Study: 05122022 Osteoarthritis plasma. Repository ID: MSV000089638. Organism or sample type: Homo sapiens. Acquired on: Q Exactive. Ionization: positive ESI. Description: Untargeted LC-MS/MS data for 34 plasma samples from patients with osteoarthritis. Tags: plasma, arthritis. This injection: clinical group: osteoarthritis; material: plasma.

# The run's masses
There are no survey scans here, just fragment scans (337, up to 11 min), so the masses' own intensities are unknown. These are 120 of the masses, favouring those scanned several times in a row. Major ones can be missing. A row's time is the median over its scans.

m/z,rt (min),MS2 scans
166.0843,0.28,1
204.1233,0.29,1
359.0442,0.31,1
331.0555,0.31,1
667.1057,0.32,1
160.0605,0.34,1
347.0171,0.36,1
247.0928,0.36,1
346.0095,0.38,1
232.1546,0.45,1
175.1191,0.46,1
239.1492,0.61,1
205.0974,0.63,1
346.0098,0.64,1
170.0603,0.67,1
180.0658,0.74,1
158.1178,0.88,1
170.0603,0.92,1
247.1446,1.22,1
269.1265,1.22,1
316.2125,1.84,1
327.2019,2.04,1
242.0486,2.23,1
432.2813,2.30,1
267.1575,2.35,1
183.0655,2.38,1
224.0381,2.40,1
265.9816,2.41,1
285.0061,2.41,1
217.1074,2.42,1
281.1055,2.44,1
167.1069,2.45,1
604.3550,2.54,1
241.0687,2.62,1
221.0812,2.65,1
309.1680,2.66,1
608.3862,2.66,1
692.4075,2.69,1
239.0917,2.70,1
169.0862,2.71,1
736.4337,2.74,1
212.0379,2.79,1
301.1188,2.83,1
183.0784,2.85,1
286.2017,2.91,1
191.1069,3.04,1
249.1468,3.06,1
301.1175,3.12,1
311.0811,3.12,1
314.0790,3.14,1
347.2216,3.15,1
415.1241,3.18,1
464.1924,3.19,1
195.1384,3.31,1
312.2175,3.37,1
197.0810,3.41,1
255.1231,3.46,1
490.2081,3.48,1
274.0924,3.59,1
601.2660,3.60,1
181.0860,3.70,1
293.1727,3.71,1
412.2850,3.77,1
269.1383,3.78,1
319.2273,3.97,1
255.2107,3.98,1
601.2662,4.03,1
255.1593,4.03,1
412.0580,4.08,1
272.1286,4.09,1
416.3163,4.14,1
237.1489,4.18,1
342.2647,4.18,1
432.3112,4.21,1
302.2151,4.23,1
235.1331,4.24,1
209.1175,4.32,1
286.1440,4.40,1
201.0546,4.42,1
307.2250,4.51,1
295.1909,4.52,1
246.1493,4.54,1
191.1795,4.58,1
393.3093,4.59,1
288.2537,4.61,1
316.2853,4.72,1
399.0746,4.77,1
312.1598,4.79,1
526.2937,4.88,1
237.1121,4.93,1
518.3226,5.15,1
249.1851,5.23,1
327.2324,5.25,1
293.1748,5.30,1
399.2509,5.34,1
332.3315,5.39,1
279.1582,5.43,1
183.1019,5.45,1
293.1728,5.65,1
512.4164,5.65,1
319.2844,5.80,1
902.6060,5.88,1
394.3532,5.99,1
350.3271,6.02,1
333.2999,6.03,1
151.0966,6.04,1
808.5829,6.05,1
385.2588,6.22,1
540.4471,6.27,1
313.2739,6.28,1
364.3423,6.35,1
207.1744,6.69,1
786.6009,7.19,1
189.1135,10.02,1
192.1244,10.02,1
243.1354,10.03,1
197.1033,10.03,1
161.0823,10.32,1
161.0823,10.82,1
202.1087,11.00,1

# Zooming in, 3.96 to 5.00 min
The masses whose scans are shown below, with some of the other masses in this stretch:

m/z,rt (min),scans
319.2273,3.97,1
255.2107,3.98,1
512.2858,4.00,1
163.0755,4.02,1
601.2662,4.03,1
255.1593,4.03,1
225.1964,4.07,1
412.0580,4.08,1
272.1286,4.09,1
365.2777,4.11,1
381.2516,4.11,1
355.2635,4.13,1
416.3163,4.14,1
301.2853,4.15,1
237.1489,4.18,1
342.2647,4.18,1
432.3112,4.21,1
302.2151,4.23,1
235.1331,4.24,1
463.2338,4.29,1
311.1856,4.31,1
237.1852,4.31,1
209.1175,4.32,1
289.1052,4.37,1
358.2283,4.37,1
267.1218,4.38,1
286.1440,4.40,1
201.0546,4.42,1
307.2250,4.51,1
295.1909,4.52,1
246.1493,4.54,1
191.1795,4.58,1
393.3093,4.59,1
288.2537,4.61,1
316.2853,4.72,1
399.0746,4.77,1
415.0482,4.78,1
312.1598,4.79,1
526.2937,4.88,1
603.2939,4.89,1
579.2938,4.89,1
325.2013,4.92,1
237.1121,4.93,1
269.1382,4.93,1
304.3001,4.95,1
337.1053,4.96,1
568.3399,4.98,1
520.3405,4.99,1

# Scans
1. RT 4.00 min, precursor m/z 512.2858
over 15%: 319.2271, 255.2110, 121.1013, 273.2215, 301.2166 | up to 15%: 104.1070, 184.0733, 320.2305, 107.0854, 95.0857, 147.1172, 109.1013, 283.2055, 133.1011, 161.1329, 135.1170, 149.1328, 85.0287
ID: C26H42NO9+; most likely C26H38O9 as [M+NH4]+. No structure assigned.

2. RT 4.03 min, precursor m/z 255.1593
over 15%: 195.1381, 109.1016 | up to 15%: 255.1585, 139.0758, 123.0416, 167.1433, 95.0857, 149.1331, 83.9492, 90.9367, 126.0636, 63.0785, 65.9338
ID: Mass differences fit C2H4O2 to 195.1381, C6H10O4 to 109.1016. Assigned ions: 195.1381 C12H19O2+, 167.1433 C11H19O+, 139.0758 C8H11O2+, 109.1016 C8H13+. C14H23O4+; most likely C14H22O4 as [M+H]+. No structure assigned.

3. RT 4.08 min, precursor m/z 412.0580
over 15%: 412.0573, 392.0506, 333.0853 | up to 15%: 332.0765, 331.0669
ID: Assigned product ions: 392.0506 C17H12F2N3O4S+, 333.0853 C17H12F3N2O2+. C17H13F3N3O4S+; most likely C17H12F3N3O4S as [M+H]+. No structure assigned.
Ranked candidates for C17H12F3N3O4S [M+H]+: Carboxylic acid celecoxib, NS(=O)(=O)c1ccc(-n2nc(C(F)(F)F)cc2-c2ccc(C(=O)O)cc2)cc1, p=0.45; NS(=O)(=O)c1ccc(-n2nc(C(F)(F)F)cc2-c2ccc3c(c2)OCO3)cc1, p=0.33; none of these, p=0.22

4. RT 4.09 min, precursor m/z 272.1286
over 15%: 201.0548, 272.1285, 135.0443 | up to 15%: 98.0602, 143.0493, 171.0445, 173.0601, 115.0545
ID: C16H17NO3, [M+H]+: Piperyline or an isomer (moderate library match). O=C(C=CC=Cc1ccc2c(c1)OCO2)N1CCCC1

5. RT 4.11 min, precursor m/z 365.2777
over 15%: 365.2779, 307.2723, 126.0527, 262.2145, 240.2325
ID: Assigned ions: 307.2723 C17H36N2NaO+, 126.0527 C4H9NNaO2+. [M+Na]+ of C19H38N2O3: Lauramidopropyl betaine, CCCCCCCCCCCC(=O)NCCC[N+](C)(C)CC(=O)[O-], or an isomer much like it.

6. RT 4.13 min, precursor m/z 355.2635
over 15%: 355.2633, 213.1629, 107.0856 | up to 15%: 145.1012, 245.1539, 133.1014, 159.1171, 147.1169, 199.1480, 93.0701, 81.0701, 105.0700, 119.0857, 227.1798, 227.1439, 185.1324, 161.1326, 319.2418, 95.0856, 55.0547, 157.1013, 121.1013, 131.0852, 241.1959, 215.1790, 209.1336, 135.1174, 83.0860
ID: Mass differences fit 2 H2O to 319.2418. Composition C24H35O2+; not identified further. Likely class: Steroids and steroid derivatives.
Ranked candidates for C24H38O4 [M+H-2H2O]+: Apocholic acid, CC(CCC(=O)O)C1CCC2=C3CCC4CC(O)CCC4(C)C3CC(O)C21C, p=0.33; CC(CCC(=O)O)C1CCC2C3C(O)CC4CCC=CC4(C)C3CC(O)C12C, p=0.11; none of these, p=0.56

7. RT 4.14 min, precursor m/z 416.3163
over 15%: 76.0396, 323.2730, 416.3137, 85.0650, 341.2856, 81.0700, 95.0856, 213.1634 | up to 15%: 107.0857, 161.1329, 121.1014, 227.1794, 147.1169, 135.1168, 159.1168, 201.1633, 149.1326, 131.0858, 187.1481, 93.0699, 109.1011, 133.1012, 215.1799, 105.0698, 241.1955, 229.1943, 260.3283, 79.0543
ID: Composition C26H42NO3+; not identified further. Likely class: Steroids and steroid derivatives.

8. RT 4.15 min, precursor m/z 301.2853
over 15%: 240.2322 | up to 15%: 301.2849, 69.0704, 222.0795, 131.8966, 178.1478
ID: Tentatively lauramidopropyl dimethylamine oxide, CCCCCCCCCCCC(=O)NCCC[N+](C)(C)[O-] or a related isomer (C17H36N2O2, [M+H]+).

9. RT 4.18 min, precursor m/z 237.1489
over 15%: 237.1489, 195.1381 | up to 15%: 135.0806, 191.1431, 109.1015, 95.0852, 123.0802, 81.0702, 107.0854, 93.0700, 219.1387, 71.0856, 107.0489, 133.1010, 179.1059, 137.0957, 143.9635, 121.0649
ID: Fragment formulas: 195.1381 C12H19O2+, 191.1431 C13H19O+, 135.0806 C9H11O+, 109.1015 C8H13+. Composition C14H21O3+; not identified further.

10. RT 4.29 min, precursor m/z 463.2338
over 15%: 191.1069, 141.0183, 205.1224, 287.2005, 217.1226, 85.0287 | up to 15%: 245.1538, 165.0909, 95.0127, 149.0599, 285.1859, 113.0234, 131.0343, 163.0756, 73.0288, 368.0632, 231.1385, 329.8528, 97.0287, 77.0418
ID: Composition C25H35O8+; not identified further.

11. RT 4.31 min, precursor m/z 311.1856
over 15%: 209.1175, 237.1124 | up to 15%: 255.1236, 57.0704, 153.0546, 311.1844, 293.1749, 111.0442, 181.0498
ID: Mass differences fit C4H8 to 255.1236. C17H27O5+; most likely C17H26O5 as [M+H]+. No structure assigned.

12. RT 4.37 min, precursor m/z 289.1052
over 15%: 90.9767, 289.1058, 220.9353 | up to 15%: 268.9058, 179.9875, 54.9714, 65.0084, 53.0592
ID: Composition C14H18NaO5+; not identified further. This ion alone may not settle the call. Much of the strong signal is not assigned to this ion.

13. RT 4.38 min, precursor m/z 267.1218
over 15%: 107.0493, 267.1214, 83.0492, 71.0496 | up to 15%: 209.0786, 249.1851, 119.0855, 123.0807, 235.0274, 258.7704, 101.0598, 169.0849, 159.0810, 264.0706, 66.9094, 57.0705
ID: Small ions: 123.0807 C8H11O+, 119.0855 C9H11+, 107.0493 C7H7O+, 83.0492 C5H7O+, 71.0496 C4H7O+.

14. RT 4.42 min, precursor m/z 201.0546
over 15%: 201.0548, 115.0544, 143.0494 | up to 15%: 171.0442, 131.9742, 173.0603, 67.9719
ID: Mass differences fit CO to 173.0603, CH2O to 171.0442, C3H2O3 to 115.0544. Composition C12H9O3+; not identified further. Likely class: Benzodioxoles.

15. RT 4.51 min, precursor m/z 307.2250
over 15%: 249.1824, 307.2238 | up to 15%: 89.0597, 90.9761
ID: Ion formula probably C17H32NaO3+. A better scan would help confirm this.
Ranked candidates for C17H32O3 [M+Na]+: 2-tetradecyloxirane-2-carboxylic acid, CCCCCCCCCCCCCCC1(C(=O)O)CO1, p=0.17; none of these, p=0.83

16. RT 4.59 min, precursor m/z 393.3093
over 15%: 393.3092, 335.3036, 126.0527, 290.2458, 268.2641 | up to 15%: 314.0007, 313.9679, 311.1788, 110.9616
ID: Likely Myristamidopropyl betaine, CCCCCCCCCCCCCC(=O)NCCC[N+](C)(C)CC(=O)[O-] or a close isomer (C21H42N2O3, [M+Na]+).

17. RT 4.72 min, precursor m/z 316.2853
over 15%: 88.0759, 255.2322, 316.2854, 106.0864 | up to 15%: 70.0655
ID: Fragments: 255.2322 C16H31O2+, 88.0759 C4H10NO+. Likely N,N-bis(2-hydroxyethyl)tetradecanamide, CCCCCCCCCCCCCC(=O)N(CCO)CCO or a close isomer (C18H37NO3, [M+H]+).

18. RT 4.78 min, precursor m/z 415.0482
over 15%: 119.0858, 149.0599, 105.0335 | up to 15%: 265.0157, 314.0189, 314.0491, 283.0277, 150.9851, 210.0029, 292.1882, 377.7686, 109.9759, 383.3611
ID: Small ions: 119.0858 C9H11+. Tentative formulas, best first: C15H16ClN4O6S+ 0.21.

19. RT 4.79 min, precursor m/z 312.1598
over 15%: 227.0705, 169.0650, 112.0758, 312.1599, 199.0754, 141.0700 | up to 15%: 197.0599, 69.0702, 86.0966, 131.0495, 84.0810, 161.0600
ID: Assigned product ions: 227.0705 C14H11O3+, 169.0650 C12H9O+, 112.0758 C6H10NO+. Likely Piperettine, O=C(C=CC=CC=Cc1ccc2c(c1)OCO2)N1CCCCC1 (C19H21NO3, [M+H]+).
Ranked candidates for C19H21NO3 [M+H]+: Piperettine, O=C(C=CC=CC=Cc1ccc2c(c1)OCO2)N1CCCCC1, p=0.72; none of these, p=0.28

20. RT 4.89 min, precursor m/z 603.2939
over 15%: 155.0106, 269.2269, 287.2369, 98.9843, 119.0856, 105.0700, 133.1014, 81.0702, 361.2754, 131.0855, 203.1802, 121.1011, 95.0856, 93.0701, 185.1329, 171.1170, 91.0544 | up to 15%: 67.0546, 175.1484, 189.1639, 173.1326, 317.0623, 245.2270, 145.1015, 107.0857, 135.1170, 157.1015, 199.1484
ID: Fragments: 269.2269 C20H29+, 155.0106 C3H8O5P+. Ion formula probably C29H48O11P+.

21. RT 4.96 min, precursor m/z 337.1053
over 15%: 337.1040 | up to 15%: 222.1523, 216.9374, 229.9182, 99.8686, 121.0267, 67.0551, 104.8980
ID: Ion formula probably C18H18NaO5+. A better scan would help confirm this.

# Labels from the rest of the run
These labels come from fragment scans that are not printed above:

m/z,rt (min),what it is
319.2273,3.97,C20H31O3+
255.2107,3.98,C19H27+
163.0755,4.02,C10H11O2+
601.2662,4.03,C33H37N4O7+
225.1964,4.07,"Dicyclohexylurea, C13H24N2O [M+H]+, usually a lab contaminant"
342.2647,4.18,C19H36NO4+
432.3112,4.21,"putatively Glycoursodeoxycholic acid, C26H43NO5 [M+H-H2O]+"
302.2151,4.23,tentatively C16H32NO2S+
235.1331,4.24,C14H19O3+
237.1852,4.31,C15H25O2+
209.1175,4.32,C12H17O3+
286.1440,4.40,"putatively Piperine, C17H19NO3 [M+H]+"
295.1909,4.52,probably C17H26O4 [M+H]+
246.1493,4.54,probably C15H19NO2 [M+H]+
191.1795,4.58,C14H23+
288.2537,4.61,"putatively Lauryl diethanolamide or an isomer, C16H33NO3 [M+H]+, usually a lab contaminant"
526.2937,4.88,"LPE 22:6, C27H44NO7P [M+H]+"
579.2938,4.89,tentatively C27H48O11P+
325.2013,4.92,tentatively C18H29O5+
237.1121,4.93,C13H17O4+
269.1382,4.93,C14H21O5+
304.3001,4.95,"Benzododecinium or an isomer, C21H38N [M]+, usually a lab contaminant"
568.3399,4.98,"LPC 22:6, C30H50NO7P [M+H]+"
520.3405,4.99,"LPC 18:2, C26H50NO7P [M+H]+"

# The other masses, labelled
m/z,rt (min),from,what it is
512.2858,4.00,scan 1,probably C26H38O9 [M+NH4]+
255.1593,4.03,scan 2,probably C14H22O4 [M+H]+
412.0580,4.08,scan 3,probably C17H12F3N3O4S [M+H]+
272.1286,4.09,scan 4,"tentatively Piperyline or an isomer, C16H17NO3 [M+H]+"
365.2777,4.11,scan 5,"Lauramidopropyl betaine or an isomer, C19H38N2O3 [M+Na]+, usually a lab contaminant"
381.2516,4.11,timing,"probably [M+K]+ of the molecule that gives 365.2777 (Lauramidopropyl betaine or an isomer), usually a lab contaminant"
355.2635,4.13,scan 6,C24H35O2+
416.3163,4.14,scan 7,C26H42NO3+
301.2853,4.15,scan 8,"tentatively lauramidopropyl dimethylamine oxide or an isomer, C17H36N2O2 [M+H]+, usually a lab contaminant"
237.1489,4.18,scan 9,C14H21O3+
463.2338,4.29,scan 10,C25H35O8+
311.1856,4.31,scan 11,probably C17H26O5 [M+H]+
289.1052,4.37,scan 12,probably C14H18NaO5+ (the spectrum may be mixed)
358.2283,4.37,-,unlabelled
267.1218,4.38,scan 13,unlabelled
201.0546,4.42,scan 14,C12H9O3+
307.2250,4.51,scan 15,tentatively C17H32NaO3+
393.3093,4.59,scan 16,"likely Myristamidopropyl betaine or an isomer, C21H42N2O3 [M+Na]+, usually a lab contaminant"
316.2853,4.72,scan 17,"likely N,N-bis(2-hydroxyethyl)tetradecanamide or an isomer, C18H37NO3 [M+H]+, usually a lab contaminant"
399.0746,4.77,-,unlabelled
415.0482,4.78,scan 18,unlabelled
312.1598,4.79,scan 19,"likely Piperettine, C19H21NO3 [M+H]+"
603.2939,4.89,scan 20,tentatively C29H48O11P+
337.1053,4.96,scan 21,tentatively C18H18NaO5+

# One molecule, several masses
- At 4.11 min, 2 masses probably come from one molecule, Lauramidopropyl betaine or an isomer (C19H38N2O3), usually a lab contaminant: 365.2777 [M+Na]+ and 381.2516 [M+K]+.